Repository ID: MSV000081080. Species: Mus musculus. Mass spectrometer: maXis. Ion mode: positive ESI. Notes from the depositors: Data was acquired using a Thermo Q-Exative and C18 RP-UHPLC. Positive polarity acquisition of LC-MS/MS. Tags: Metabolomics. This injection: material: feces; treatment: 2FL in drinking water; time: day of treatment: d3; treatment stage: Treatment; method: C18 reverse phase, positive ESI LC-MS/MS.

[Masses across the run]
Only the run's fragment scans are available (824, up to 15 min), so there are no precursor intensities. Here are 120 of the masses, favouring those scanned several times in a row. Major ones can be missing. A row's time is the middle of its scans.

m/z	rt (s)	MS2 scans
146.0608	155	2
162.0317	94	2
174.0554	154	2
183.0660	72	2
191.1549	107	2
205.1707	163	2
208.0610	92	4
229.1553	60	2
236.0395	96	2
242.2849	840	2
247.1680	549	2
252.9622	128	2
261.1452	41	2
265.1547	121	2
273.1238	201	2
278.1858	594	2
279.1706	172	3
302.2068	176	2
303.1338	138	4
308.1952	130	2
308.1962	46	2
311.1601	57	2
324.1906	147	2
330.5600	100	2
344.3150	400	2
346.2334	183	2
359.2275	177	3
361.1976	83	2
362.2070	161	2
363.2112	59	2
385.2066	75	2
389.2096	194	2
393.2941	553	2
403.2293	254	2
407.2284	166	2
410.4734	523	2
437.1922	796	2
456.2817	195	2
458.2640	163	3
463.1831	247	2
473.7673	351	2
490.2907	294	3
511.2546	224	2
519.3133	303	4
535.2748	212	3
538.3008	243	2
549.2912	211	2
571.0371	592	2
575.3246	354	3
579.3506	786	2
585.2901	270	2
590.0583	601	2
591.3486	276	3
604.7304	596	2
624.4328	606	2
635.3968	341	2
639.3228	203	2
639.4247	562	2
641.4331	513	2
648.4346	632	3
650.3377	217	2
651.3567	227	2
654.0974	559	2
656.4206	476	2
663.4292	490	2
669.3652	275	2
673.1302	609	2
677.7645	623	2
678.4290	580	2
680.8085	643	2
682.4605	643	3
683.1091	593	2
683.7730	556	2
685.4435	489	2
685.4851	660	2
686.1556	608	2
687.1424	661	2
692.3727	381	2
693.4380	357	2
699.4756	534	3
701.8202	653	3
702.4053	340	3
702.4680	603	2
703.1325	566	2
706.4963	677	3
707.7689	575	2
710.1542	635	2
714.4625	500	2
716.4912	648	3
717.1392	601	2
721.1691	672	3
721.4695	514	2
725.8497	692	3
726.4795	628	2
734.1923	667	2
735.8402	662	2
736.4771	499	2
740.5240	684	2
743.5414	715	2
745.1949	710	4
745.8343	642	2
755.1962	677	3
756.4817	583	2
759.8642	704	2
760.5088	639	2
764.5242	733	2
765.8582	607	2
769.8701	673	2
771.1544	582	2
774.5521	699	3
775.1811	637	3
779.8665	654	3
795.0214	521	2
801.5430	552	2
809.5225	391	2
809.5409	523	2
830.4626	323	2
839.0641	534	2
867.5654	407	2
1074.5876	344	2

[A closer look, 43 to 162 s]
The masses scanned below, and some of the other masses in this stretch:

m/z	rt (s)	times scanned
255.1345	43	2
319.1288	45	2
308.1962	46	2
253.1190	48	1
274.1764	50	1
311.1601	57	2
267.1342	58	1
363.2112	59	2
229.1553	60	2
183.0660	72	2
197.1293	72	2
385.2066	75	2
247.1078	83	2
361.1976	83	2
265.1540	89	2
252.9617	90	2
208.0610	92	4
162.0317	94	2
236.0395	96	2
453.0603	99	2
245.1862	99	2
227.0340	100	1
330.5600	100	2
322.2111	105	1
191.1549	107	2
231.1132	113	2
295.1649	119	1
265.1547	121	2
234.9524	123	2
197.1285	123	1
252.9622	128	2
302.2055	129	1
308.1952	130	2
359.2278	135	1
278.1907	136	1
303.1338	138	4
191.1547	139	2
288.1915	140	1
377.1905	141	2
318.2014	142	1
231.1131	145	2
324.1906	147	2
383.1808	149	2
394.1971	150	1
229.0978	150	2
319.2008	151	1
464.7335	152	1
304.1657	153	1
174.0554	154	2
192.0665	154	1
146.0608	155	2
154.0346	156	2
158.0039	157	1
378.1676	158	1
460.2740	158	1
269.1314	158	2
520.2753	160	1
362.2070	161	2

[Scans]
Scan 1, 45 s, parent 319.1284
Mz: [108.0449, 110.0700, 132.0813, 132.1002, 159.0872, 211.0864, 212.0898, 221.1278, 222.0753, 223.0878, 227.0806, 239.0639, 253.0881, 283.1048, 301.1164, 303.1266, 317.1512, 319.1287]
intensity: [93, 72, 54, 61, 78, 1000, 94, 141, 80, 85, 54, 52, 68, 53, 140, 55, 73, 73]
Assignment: Tentative composition C16H19N2O5+. Confidence 0.57.
Assigned peaks:
319.1287 precursor
223.0878 C14H11N2O+
221.1278 C12H17N2O2+
211.0864 C13H11N2O+
132.0813 C9H10N+
108.0449 C6H6NO+

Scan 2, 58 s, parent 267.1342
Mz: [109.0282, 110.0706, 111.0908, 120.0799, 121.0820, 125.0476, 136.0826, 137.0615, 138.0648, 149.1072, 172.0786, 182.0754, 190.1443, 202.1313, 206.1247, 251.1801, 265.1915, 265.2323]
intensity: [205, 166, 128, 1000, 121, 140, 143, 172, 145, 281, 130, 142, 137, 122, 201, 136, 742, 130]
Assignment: Fragments with one fitting formula: 149.1072 C9H13N2+. No confident formula. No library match.

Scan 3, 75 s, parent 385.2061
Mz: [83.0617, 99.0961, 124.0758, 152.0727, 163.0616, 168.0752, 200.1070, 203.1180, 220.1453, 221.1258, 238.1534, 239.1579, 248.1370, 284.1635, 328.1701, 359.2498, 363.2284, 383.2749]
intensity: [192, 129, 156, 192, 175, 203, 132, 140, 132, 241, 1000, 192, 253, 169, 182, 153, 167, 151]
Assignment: Fragments with one fitting formula: 124.0758 C7H10NO+. No confident formula. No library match.

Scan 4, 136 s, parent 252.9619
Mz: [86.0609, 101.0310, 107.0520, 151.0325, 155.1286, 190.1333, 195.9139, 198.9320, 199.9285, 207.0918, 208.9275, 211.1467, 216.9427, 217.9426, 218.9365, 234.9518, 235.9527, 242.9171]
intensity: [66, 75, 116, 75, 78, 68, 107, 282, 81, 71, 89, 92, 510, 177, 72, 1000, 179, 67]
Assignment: Losses from the precursor: H2O to 234.9518. No confident formula. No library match.

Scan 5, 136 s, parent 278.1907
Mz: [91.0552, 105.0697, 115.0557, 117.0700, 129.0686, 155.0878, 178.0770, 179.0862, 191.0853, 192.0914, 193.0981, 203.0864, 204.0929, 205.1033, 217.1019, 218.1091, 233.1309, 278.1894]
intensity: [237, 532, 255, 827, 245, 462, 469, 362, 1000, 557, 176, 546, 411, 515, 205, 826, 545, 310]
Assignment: Ion formula C20H24N+; adduct and structure open. This scan alone may not settle the call.

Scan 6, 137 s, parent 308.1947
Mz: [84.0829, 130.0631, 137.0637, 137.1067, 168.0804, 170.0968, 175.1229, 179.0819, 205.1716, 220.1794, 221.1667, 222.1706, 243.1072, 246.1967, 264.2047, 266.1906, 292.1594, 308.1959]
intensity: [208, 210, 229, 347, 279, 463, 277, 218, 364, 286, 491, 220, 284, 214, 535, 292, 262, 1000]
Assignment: Losses from the precursor: CO2 to 264.2047. No confident formula. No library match.

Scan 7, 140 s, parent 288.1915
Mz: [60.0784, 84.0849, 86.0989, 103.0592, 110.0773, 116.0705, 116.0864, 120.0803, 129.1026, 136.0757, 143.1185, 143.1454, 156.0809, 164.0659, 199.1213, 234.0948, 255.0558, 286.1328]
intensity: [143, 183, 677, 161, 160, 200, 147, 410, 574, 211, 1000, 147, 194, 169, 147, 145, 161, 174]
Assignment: Ion formula C13H26N3O4+; adduct and structure open. This scan alone may not settle the call. Much of the strong signal is not assigned to this ion.

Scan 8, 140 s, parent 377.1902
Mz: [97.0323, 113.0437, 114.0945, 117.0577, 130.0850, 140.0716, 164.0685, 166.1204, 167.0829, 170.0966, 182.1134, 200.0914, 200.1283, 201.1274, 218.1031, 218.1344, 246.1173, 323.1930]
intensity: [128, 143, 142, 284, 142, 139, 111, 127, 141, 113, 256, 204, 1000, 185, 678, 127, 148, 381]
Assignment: Fragments with one fitting formula: 170.0966 C12H12N+, 140.0716 C7H10NO2+. No confident formula. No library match.

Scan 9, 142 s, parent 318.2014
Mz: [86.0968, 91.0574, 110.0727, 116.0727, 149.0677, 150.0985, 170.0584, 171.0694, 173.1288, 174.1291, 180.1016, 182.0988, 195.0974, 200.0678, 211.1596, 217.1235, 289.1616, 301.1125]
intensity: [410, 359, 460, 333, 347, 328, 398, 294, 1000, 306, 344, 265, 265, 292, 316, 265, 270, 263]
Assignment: Tentative composition C14H28N3O5+. This scan alone may not settle the call.

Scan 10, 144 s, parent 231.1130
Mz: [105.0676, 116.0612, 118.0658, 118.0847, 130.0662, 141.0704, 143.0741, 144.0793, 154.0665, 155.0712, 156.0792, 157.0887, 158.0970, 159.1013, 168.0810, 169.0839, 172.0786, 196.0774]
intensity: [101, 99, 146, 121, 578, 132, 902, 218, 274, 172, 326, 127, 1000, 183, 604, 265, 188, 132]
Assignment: Likely Tetrahydroharman-3-carboxylic acid, CC1NC(C(=O)O)Cc2c1[nH]c1ccccc21 (C13H14N2O2, [M+H]+). Confidence 0.80. Likely class: Harmala alkaloids. This scan alone may not settle the call.
Structure candidates for C13H14N2O2 [M+H]+, most likely first:
Tetrahydroharman-3-carboxylic acid, CC1NC(C(=O)O)Cc2c1[nH]c1ccccc21 (0.80)
something else (0.20)
Assigned peaks:
168.0810 C12H10N+
158.0970 C11H12N+
157.0887 C11H11N+•
143.0741 C10H9N+•
141.0704 C11H9+
130.0662 C9H8N+ indolylmethyl (quinolinium)
118.0658 C8H8N+

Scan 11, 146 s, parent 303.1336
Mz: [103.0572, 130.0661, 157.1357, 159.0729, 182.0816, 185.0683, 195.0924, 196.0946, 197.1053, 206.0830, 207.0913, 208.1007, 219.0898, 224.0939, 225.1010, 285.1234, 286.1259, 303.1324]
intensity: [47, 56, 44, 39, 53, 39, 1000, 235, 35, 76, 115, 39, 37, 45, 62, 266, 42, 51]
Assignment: [M+H]+ of C16H18N2O4; best candidate, uncertain: Aspergillspin B, OCC(O)C(O)CC(O)c1nccc2c1[nH]c1ccccc12. Confidence 0.59. Likely class: Harmala alkaloids.
Structure candidates for C16H18N2O4 [M+H]+, most likely first:
Aspergillspin B, OCC(O)C(O)CC(O)c1nccc2c1[nH]c1ccccc12 (0.59)
something else (0.41)
Assigned peaks:
303.1324 precursor
285.1234 C16H17N2O3+
207.0913 C14H11N2+
195.0924 C13H11N2+
182.0816 C9H12NO3+
130.0661 C9H8N+

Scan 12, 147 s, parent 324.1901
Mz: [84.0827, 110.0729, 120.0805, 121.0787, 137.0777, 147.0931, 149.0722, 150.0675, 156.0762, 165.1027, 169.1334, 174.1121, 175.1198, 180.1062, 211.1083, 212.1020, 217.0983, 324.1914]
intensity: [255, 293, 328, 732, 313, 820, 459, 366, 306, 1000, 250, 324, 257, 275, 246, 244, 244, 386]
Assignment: Tentative composition C16H26N3O4+. This scan alone may not settle the call.

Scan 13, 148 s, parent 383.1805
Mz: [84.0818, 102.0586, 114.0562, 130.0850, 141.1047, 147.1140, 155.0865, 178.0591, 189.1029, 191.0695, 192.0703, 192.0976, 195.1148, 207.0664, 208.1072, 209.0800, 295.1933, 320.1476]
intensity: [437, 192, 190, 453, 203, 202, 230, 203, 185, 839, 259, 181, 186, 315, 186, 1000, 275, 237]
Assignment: Fragments with one fitting formula: 155.0865 C12H11+. No confident formula. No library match.

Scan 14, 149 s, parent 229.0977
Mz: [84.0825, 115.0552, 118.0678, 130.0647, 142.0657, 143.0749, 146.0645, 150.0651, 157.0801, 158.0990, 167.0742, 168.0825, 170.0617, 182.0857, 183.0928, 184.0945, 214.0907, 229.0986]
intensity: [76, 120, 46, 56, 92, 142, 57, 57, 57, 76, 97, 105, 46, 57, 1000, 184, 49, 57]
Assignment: Tentative composition C13H13N2O2+. Confidence 0.54.
Assigned peaks:
229.0986 precursor
183.0928 C12H11N2+
142.0657 C10H8N+
130.0647 C9H8N+
115.0552 C9H7+

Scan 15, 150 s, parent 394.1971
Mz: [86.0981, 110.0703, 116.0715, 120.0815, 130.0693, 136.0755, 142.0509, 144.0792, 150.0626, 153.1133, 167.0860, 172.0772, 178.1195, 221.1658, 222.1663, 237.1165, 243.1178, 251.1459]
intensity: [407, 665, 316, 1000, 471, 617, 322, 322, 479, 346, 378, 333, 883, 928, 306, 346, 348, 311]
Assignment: Tentative composition C19H28N3O6+. Confidence 0.55.
Assigned peaks:
221.1658 C13H21N2O+
178.1195 C6H16N3O3+
167.0860 C13H11+
142.0509 C6H8NO3+
136.0755 C8H10NO+
120.0815 C8H10N+
116.0715 C5H10NO2+

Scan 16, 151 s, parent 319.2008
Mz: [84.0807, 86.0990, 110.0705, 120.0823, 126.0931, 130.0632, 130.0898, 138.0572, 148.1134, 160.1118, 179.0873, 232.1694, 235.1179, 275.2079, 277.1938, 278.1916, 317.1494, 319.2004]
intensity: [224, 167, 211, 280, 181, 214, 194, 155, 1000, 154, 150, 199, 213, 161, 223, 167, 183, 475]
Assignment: Tentative composition C18H27N2O3+. This scan alone may not settle the call. Much of the strong signal is not assigned to this ion.

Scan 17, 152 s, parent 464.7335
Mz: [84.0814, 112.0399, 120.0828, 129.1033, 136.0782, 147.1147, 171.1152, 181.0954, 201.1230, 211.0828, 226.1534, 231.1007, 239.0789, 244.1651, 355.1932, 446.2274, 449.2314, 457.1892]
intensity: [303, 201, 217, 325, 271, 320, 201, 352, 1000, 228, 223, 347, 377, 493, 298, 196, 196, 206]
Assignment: Fragments with one fitting formula: 112.0399 C5H6NO2+, 84.0814 C5H10N+. No confident formula. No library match.

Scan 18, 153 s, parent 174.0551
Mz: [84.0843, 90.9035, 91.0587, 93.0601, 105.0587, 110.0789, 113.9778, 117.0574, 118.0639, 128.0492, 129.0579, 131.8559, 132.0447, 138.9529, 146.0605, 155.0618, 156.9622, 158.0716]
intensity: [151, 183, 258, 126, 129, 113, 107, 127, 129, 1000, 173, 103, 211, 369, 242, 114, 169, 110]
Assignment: Ion C10H8NO2+, likely [M+H]+ of C10H7NO2; structure open. Much of the strong signal is not assigned to this ion.

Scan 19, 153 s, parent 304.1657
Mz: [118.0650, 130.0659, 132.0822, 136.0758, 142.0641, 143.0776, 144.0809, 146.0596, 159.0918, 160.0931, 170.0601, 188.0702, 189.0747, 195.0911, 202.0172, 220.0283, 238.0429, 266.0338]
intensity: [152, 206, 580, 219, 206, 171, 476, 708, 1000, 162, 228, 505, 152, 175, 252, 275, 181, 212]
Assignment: Ion C16H22N3O3+, likely [M+H]+ of C16H21N3O3; structure open. Confidence 0.78. Likely class: Carboxylic acids and derivatives.
Structure candidates, most likely first:
tryptophylvaline, CC(C)C(NC(=O)C(N)Cc1c[nH]c2ccccc12)C(=O)O as [M+H]+ (0.15)
2-(2-aminopentanoylamino)-3-(1H-indol-3-yl)propanoic acid, CCCC(N)C(=O)NC(Cc1c[nH]c2ccccc12)C(=O)O as [M+H]+ (0.08)
Val-trp, CC(C)C(N)C(=O)NC(Cc1c[nH]c2ccccc12)C(=O)O as [M+H]+ (0.08)
CC(=O)C=C(C)NC(Cc1c[nH]c2ccccc12)C(=O)O as [M+NH4]+ (0.03)
something else (0.66)
Assigned peaks:
195.0911 C13H11N2+
188.0702 C11H10NO2+
170.0601 C11H8NO+
159.0918 C10H11N2+
146.0596 C9H8NO+
144.0809 C10H10N+
136.0758 C8H10NO+
130.0659 C9H8N+
118.0650 C8H8N+

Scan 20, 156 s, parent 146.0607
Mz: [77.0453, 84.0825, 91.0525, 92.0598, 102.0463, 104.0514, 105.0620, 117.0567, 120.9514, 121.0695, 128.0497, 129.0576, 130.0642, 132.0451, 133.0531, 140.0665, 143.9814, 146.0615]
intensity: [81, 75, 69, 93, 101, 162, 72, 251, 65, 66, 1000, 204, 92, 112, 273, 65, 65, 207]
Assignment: Tentative composition C9H8NO+. Confidence 0.80.
Assigned peaks:
146.0615 precursor
133.0531 C8H7NO+•
132.0451 C8H6NO+
129.0576 C9H7N+•
128.0497 C9H6N+
117.0567 C8H7N+•
102.0463 C8H6+•

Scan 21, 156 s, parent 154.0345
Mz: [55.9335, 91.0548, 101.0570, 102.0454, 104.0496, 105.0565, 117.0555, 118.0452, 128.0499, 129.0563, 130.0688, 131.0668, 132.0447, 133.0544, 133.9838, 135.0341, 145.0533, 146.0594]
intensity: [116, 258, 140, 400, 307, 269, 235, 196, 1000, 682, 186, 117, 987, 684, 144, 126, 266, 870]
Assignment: Fragments with one fitting formula: 91.0548 C7H7+. No confident formula. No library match.

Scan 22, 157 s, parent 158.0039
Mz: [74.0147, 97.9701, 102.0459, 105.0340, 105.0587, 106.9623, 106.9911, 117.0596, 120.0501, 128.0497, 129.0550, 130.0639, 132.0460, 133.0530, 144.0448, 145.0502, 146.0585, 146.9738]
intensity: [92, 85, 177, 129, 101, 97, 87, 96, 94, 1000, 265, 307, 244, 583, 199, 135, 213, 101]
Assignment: No confident formula. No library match.

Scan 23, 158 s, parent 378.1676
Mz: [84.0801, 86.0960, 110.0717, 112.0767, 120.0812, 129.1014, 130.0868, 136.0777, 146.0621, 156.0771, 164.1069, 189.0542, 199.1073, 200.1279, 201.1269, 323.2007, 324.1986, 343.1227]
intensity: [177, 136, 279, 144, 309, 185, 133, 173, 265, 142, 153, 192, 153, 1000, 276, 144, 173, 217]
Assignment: Tentative composition C18H24N3O6+. This scan alone may not settle the call. Confidence 0.69.
Assigned peaks:
201.1269 C14H17O+
200.1279 C10H18NO3+
199.1073 C9H15N2O3+
189.0542 C11H9O3+
164.1069 C10H14NO+
156.0771 C6H10N3O2+
130.0868 C6H12NO2+
120.0812 C8H10N+
112.0767 C6H10NO+
110.0717 C5H8N3+
86.0960 C5H12N+
84.0801 C5H10N+

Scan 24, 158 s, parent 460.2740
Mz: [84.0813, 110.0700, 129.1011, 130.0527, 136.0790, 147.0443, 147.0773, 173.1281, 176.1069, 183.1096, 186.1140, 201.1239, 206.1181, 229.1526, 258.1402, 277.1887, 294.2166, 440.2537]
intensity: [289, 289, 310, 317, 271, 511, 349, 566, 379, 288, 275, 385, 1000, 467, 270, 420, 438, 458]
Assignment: Tentative composition C20H38N5O7+. This scan alone may not settle the call. Confidence 0.72.
Assigned peaks:
258.1402 C6H20N5O6+
206.1181 C12H16NO2+
201.1239 C9H17N2O3+
183.1096 C4H15N4O4+
176.1069 C11H14NO+
173.1281 C8H17N2O2+
147.0773 C5H11N2O3+
147.0443 C9H7O2+
130.0527 C8H6N2+•
84.0813 C5H10N+

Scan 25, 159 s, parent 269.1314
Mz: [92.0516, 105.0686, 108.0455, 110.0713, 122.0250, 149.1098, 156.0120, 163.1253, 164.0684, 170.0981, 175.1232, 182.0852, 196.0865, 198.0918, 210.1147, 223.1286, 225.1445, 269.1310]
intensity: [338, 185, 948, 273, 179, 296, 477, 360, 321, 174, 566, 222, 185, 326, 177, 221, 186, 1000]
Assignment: Fragments with one fitting formula: 110.0713 C5H8N3+. No confident formula. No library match.

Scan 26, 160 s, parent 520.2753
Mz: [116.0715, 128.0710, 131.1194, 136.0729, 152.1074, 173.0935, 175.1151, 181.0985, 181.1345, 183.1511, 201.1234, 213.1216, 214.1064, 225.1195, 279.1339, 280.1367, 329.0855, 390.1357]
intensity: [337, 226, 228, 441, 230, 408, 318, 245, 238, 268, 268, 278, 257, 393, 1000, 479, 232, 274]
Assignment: Fragments with one fitting formula: 152.1074 C9H14NO+, 128.0710 C6H10NO2+, 116.0715 C5H10NO2+. No confident formula. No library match.

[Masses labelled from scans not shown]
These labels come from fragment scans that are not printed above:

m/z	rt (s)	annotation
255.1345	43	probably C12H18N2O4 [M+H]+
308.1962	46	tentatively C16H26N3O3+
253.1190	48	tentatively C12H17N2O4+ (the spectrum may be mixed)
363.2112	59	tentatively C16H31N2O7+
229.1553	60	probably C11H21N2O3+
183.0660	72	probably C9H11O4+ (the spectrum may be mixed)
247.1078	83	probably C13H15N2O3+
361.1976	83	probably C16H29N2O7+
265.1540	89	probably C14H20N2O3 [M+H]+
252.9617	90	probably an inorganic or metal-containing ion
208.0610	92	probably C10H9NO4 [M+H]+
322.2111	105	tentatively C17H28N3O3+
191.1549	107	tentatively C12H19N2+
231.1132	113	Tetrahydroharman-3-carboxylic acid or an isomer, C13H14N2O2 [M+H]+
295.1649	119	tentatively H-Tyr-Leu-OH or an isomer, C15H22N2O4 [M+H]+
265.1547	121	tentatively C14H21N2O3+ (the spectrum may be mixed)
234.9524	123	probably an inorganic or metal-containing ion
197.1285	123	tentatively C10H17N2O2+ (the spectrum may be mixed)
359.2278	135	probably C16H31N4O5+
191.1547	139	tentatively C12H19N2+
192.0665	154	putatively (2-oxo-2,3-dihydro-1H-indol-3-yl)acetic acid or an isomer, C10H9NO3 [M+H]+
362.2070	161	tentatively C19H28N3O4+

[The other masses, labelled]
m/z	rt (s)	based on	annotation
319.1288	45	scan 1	tentatively C16H19N2O5+
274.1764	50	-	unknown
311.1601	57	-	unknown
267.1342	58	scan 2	unknown
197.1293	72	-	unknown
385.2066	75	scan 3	unknown
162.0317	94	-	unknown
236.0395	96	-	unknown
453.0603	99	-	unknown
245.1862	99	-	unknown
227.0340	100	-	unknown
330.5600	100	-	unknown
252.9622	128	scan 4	unknown
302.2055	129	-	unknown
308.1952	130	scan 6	unknown
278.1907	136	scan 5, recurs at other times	probably C20H24N+ (perhaps background, or a peak's tail)
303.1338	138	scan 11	tentatively Aspergillspin B, C16H18N2O4 [M+H]+
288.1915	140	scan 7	probably C13H26N3O4+ (the spectrum may be mixed)
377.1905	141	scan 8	unknown
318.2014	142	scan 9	tentatively C14H28N3O5+
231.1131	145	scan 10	likely Tetrahydroharman-3-carboxylic acid, C13H14N2O2 [M+H]+
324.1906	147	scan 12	tentatively C16H26N3O4+
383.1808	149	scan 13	unknown
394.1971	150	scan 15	tentatively C19H28N3O6+
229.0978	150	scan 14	tentatively C13H13N2O2+
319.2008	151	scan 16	tentatively C18H27N2O3+ (the spectrum may be mixed)
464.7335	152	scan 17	unknown
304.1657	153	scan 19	probably C16H21N3O3 [M+H]+
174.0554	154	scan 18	probably C10H7NO2 [M+H]+ (the spectrum may be mixed)
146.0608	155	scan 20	tentatively C9H8NO+
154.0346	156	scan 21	unknown
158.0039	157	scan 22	unknown
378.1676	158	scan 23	tentatively C18H24N3O6+
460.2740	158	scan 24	tentatively C20H38N5O7+
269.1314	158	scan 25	unknown
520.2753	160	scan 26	unknown